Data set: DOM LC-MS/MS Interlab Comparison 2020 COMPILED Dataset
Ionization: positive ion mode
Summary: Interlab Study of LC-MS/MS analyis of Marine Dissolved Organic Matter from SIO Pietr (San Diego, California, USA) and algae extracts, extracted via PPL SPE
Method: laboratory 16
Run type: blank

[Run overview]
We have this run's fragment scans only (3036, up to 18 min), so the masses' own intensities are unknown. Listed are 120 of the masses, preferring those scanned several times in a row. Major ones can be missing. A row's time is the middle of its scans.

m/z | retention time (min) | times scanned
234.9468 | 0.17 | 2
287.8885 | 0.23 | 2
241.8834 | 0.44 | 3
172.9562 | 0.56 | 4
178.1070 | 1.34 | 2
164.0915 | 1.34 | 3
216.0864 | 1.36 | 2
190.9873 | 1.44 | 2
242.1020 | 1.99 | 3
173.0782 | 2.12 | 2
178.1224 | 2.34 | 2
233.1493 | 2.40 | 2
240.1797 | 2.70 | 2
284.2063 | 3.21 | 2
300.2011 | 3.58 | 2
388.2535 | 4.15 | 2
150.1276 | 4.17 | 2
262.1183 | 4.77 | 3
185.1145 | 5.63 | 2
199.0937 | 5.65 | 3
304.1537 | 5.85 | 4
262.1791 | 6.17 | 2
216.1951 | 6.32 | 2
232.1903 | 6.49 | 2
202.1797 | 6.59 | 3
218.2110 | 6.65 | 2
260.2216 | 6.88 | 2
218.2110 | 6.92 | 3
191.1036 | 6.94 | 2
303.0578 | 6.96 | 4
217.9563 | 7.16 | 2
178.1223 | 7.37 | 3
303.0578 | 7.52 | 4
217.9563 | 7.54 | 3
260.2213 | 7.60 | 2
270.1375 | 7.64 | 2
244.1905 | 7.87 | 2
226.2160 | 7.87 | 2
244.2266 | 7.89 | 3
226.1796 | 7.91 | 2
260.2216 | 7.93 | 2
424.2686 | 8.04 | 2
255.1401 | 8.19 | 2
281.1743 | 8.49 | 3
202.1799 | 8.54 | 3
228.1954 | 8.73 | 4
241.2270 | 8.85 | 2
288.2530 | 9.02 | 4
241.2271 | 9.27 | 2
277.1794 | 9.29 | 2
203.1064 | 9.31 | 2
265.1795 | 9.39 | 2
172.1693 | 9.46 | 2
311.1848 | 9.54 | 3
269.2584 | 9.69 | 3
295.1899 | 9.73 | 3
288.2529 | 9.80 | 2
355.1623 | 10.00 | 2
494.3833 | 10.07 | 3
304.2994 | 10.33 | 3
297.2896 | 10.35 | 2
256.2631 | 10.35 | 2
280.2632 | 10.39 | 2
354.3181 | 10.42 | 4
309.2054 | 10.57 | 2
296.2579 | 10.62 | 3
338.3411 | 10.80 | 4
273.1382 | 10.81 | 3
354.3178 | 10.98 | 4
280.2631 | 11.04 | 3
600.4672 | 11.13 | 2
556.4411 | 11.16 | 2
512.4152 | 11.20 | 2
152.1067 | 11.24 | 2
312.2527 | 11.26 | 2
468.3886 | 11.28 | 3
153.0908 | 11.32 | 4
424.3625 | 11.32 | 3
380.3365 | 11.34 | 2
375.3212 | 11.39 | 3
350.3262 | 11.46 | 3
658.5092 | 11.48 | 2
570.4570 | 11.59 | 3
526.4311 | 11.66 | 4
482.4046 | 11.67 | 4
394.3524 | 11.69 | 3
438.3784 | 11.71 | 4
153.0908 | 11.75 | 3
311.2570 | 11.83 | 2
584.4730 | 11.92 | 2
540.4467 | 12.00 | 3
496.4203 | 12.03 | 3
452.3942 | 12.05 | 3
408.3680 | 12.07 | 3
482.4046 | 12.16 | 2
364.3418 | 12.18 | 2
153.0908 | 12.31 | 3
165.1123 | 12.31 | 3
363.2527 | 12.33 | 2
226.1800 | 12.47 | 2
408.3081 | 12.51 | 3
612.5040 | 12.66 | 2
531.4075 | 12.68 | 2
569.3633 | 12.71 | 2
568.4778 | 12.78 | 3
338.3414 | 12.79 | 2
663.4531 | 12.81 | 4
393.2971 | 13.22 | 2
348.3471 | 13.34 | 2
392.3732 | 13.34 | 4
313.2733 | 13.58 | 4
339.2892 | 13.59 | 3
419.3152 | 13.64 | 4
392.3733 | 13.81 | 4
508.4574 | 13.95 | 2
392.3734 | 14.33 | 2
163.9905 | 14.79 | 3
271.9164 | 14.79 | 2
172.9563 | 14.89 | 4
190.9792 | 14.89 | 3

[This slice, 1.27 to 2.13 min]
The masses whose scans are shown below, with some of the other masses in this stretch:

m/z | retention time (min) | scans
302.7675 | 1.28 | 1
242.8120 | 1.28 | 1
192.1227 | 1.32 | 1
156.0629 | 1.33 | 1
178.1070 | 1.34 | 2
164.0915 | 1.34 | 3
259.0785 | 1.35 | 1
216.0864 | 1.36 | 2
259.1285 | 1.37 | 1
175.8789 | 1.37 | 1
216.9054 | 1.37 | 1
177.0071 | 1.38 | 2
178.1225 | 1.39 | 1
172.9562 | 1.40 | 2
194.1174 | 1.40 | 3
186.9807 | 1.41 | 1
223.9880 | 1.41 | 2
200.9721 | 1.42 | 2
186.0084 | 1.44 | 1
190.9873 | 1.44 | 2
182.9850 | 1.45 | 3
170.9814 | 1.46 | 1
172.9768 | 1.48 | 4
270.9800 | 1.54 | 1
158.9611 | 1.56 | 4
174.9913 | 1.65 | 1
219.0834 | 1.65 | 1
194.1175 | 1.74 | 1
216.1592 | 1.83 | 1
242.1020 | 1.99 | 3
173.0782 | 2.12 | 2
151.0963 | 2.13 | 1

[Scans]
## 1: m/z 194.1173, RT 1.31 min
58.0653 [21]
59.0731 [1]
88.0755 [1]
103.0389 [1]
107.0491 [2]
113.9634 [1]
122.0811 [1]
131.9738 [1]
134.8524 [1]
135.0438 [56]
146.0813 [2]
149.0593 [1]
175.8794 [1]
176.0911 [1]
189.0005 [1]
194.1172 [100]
Likely formula C11H16NO2 ([M]+, ion C11H16NO2+). Estimated probability 0.88.
Annotated peaks: 194.1172: precursor | 135.0438: C8H7O2+ | 58.0653: C3H8N+
Structure candidates for C11H16NO2 [M]+, most likely first: (4-carboxyphenyl)methyl-trimethylazanium, C[N+](C)(C)Cc1ccc(C(=O)O)cc1 53% | (3-carboxyphenyl)methyl-trimethylazanium, C[N+](C)(C)Cc1cccc(C(=O)O)c1 6% | not listed 41%

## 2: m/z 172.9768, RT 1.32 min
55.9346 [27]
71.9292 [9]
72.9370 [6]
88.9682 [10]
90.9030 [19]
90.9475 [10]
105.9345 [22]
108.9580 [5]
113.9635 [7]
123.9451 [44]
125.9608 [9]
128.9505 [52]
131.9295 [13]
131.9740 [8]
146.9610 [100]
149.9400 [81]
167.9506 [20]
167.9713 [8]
Reads as inorganic or metal-containing ion. Estimated probability 0.80.

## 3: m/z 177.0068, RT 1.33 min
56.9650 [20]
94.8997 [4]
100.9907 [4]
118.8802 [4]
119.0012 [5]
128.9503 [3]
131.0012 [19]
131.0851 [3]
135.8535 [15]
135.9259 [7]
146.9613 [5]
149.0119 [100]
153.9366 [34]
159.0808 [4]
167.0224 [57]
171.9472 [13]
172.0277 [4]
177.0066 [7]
Reads as metal adduct ion. Estimated probability 0.89.

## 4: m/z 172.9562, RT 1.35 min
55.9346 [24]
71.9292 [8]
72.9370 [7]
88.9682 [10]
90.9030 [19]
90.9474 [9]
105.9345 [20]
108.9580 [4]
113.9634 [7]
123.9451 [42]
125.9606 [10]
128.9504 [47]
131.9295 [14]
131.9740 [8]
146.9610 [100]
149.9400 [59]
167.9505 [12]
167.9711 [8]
Reads as inorganic or metal-containing ion. Estimated probability 0.80.

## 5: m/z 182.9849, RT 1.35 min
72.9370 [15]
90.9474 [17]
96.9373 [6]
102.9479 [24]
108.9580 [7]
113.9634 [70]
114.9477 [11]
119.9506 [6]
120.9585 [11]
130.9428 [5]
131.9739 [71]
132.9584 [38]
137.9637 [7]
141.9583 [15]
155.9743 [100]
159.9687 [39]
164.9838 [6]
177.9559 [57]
Reads as inorganic or metal-containing ion. Estimated probability 0.80.

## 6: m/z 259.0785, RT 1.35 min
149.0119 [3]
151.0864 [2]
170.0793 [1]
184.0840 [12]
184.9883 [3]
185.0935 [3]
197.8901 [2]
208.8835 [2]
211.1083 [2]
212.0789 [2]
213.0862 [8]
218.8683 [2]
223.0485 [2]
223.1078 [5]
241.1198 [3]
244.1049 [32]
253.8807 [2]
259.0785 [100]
The ion is C9H16NaO7+. This ion alone may not settle the call.

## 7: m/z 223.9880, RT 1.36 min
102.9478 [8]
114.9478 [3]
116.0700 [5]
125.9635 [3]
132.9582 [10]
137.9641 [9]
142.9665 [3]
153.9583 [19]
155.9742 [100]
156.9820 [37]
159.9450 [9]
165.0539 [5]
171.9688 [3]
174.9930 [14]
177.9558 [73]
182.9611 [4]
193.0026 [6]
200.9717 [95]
Reads as inorganic or metal-containing ion. Estimated probability 0.80.

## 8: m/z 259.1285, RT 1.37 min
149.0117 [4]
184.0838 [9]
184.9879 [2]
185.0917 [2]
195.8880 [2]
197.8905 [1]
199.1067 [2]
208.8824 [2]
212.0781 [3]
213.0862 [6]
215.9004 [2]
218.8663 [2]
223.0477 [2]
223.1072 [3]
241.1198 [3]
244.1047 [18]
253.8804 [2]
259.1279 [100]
Likely formula C11H18N2O5 ([M+H]+, ion C11H19N2O5+). Estimated probability 0.91. Class: Carboxylic acids and derivatives. This scan alone may not settle the call.
Annotated peaks: 259.1279: precursor | 244.1047: C10H16N2O5+• | 223.1072: C11H15N2O3+ | 213.0862: C9H13N2O4+ | 212.0781: C9H12N2O4+• | 199.1067: C9H15N2O3+ | 185.0917: C8H13N2O3+ | 184.0838: C8H12N2O3+•

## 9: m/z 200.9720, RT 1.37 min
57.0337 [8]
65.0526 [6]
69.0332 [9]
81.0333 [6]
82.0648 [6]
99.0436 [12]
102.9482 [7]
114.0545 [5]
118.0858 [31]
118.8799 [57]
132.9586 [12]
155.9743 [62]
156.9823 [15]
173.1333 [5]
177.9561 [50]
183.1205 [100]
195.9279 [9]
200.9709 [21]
Reads as inorganic or metal-containing ion. This scan alone may not settle the call. Estimated probability 0.78.

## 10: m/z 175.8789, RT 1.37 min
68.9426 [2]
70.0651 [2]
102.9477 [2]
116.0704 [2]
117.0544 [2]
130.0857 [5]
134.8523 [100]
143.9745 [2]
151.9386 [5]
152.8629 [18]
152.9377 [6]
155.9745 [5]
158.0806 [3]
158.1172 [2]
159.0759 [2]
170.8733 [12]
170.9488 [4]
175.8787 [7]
Reads as inorganic or metal-containing ion. Estimated probability 0.80.

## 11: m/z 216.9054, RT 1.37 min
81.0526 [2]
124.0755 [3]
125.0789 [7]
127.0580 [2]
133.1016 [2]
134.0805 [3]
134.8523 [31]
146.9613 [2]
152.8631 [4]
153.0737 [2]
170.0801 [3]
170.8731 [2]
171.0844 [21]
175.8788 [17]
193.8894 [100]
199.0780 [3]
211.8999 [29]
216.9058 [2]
Reads as inorganic or metal-containing ion. Estimated probability 0.80.

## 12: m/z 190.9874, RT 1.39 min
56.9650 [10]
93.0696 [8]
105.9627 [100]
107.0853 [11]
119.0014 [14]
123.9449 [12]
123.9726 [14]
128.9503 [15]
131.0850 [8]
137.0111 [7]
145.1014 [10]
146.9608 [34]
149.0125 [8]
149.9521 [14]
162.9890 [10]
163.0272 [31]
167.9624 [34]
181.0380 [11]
Reads as inorganic or metal-containing ion. Estimated probability 0.80.

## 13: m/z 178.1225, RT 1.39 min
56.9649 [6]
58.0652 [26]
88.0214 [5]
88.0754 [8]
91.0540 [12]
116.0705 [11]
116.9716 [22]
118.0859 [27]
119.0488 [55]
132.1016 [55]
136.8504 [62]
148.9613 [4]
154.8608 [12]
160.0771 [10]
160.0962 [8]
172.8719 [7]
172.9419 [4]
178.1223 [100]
Likely formula C11H16NO ([M]+, ion C11H16NO+).

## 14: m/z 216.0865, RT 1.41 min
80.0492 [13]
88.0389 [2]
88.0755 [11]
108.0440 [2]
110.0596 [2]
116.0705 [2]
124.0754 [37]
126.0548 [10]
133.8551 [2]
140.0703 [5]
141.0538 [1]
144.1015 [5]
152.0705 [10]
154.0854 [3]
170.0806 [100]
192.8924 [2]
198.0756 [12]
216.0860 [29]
Likely formula C9H13NO5 ([M+H]+, ion C9H14NO5+). Estimated probability 0.95. Class: Carboxylic acids and derivatives.
Annotated peaks: 216.0860: precursor | 198.0756: C9H12NO4+ | 170.0806: C8H12NO3+ | 152.0705: C8H10NO2+ | 144.1015: C7H14NO2+ | 140.0703: C7H10NO2+ | 126.0548: C6H8NO2+ | 124.0754: C7H10NO+ | 88.0755: C4H10NO+ | 80.0492: C5H6N+

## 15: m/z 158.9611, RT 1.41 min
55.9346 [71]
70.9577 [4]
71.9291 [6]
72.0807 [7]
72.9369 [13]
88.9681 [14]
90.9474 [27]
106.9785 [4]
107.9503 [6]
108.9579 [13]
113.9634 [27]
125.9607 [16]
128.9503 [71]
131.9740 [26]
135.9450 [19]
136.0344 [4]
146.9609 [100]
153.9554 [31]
Reads as inorganic or metal-containing ion. Estimated probability 0.80.

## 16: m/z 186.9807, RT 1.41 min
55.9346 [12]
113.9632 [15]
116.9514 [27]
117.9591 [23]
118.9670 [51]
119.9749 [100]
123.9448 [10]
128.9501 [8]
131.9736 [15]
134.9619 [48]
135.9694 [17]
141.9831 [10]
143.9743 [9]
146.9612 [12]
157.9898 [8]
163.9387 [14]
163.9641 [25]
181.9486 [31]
Reads as inorganic or metal-containing ion. Estimated probability 0.80.

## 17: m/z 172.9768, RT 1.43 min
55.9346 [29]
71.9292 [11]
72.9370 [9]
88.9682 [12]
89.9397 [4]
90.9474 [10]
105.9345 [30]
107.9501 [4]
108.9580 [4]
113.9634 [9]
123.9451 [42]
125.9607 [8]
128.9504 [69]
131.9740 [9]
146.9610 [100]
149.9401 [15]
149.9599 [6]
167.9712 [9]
Reads as inorganic or metal-containing ion. Estimated probability 0.80.

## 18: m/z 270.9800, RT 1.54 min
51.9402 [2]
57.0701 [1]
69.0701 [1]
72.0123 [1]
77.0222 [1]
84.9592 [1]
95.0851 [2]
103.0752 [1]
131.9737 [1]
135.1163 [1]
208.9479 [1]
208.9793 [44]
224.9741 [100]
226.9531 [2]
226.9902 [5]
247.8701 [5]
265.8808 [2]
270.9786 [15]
Reads as inorganic or metal-containing ion. Estimated probability 0.80.

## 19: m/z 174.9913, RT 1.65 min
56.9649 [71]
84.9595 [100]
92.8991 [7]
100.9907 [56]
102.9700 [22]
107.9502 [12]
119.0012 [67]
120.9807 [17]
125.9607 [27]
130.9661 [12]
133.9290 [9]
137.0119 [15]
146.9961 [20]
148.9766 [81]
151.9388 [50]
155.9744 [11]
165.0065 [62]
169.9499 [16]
Reads as inorganic or metal-containing ion. Estimated probability 0.80.

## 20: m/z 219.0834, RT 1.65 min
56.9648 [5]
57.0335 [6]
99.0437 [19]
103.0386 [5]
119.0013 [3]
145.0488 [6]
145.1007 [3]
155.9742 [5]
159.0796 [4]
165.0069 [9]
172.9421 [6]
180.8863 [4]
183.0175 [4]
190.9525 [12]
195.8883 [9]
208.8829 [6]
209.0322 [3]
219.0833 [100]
Not annotated.

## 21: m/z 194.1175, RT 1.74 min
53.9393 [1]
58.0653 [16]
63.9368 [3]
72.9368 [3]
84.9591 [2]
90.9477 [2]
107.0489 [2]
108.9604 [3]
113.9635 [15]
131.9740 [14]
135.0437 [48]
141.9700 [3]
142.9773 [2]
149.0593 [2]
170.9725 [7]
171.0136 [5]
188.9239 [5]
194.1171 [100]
Likely formula C11H15NO2 ([M+H]+, ion C11H16NO2+). Estimated probability 0.91.
Annotated peaks: 194.1171: precursor | 149.0593: C9H9O2+ | 135.0437: C8H7O2+ | 58.0653: C3H8N+
Structure candidates for C11H15NO2 [M+H]+, most likely first: Butyl 4-aminobenzoate, CCCCOC(=O)c1ccc(N)cc1 19% | CNC(C)Cc1cccc(C(=O)O)c1 (in silico) 3% | not listed 78%

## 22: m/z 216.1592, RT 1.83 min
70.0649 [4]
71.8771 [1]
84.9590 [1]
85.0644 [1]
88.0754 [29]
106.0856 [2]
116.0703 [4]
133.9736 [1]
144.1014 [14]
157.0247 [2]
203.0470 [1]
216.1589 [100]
The ion is C11H22NO3+. Estimated probability 0.99.
Annotated peaks: 216.1589: precursor | 144.1014: C7H14NO2+ | 116.0703: C5H10NO2+ | 106.0856: C4H12NO2+ | 88.0754: C4H10NO+ | 70.0649: C4H8N+

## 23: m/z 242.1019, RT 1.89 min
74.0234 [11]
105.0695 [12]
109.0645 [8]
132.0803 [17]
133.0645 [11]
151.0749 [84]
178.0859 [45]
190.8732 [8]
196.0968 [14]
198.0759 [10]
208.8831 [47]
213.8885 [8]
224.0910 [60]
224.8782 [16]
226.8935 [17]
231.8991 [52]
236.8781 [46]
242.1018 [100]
Likely formula C11H15NO5 ([M+H]+, ion C11H16NO5+). Estimated probability 0.97.
Annotated peaks: 242.1018: precursor | 224.0910: C11H14NO4+ | 198.0759: C9H12NO4+ | 196.0968: C10H14NO3+ | 178.0859: C10H12NO2+ | 151.0749: C9H11O2+ | 133.0645: C9H9O+ | 132.0803: C9H10N+ | 109.0645: C7H9O+ | 105.0695: C8H9+ | 74.0234: C2H4NO2+

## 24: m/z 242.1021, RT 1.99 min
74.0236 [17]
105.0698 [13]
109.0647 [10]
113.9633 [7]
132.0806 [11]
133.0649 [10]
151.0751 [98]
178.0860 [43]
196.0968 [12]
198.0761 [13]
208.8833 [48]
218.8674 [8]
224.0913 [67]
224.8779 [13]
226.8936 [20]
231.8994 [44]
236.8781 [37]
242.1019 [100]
Likely formula C11H15NO5 ([M+H]+, ion C11H16NO5+). Estimated probability 0.97.
Annotated peaks: 242.1019: precursor | 224.0913: C11H14NO4+ | 198.0761: C9H12NO4+ | 196.0968: C10H14NO3+ | 178.0860: C10H12NO2+ | 151.0751: C9H11O2+ | 133.0649: C9H9O+ | 132.0806: C9H10N+ | 109.0647: C7H9O+ | 105.0698: C8H9+ | 74.0236: C2H4NO2+

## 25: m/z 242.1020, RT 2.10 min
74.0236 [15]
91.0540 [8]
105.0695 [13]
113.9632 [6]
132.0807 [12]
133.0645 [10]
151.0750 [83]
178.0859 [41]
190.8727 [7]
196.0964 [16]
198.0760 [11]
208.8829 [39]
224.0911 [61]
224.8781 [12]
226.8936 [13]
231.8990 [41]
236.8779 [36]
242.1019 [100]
Likely formula C11H15NO5 ([M+H]+, ion C11H16NO5+). Estimated probability 0.97.
Annotated peaks: 242.1019: precursor | 224.0911: C11H14NO4+ | 198.0760: C9H12NO4+ | 196.0964: C10H14NO3+ | 178.0859: C10H12NO2+ | 151.0750: C9H11O2+ | 133.0645: C9H9O+ | 132.0807: C9H10N+ | 105.0695: C8H9+ | 91.0540: C7H7+ | 74.0236: C2H4NO2+

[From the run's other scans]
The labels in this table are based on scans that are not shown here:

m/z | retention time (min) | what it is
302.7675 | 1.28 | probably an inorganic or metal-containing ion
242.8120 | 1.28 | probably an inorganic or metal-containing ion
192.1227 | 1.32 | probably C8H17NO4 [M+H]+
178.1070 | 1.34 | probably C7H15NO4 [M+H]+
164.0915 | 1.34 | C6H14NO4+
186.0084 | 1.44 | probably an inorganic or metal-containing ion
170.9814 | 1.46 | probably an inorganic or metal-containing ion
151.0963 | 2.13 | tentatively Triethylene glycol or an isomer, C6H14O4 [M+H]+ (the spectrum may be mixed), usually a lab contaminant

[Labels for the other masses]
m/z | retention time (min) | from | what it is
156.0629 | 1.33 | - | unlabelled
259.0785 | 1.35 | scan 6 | probably C9H16NaO7+
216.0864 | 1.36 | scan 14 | probably C9H13NO5 [M+H]+
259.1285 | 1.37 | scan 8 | probably C11H18N2O5 [M+H]+
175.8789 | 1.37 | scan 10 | probably an inorganic or metal-containing ion
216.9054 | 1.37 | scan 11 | probably an inorganic or metal-containing ion
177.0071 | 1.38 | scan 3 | probably a metal adduct ion
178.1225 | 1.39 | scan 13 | probably C11H16NO [M]+
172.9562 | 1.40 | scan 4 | probably an inorganic or metal-containing ion
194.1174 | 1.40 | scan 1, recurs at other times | probably C11H16NO2 [M]+ (perhaps background, or a peak's tail)
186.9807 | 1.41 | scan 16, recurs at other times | probably an inorganic or metal-containing ion (perhaps background, or a peak's tail)
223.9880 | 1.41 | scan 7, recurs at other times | probably an inorganic or metal-containing ion (perhaps background, or a peak's tail)
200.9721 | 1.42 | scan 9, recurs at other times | probably an inorganic or metal-containing ion (perhaps background, or a peak's tail)
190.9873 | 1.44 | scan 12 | probably an inorganic or metal-containing ion
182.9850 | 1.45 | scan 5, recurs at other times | probably an inorganic or metal-containing ion (perhaps background, or a peak's tail)
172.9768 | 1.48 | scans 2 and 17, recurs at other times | probably an inorganic or metal-containing ion (perhaps background, or a peak's tail)
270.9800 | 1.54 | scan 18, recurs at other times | probably an inorganic or metal-containing ion (perhaps background, or a peak's tail)
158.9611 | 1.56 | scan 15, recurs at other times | probably an inorganic or metal-containing ion (perhaps background, or a peak's tail)
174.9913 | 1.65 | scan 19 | probably an inorganic or metal-containing ion
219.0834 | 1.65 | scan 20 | unlabelled
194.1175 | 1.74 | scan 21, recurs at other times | probably C11H15NO2 [M+H]+ (perhaps background, or a peak's tail)
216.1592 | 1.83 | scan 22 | C11H22NO3+
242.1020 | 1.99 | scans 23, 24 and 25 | probably C11H15NO5 [M+H]+
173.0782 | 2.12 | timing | probably [M+Na]+ of the molecule that gives 151.0963 (tentatively Triethylene glycol or an isomer), usually a lab contaminant

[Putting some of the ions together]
- At 2.13 min, 2 masses probably come from one molecule, tentatively Triethylene glycol or an isomer (C6H14O4), usually a lab contaminant: 151.0963 [M+H]+ and 173.0782 [M+Na]+.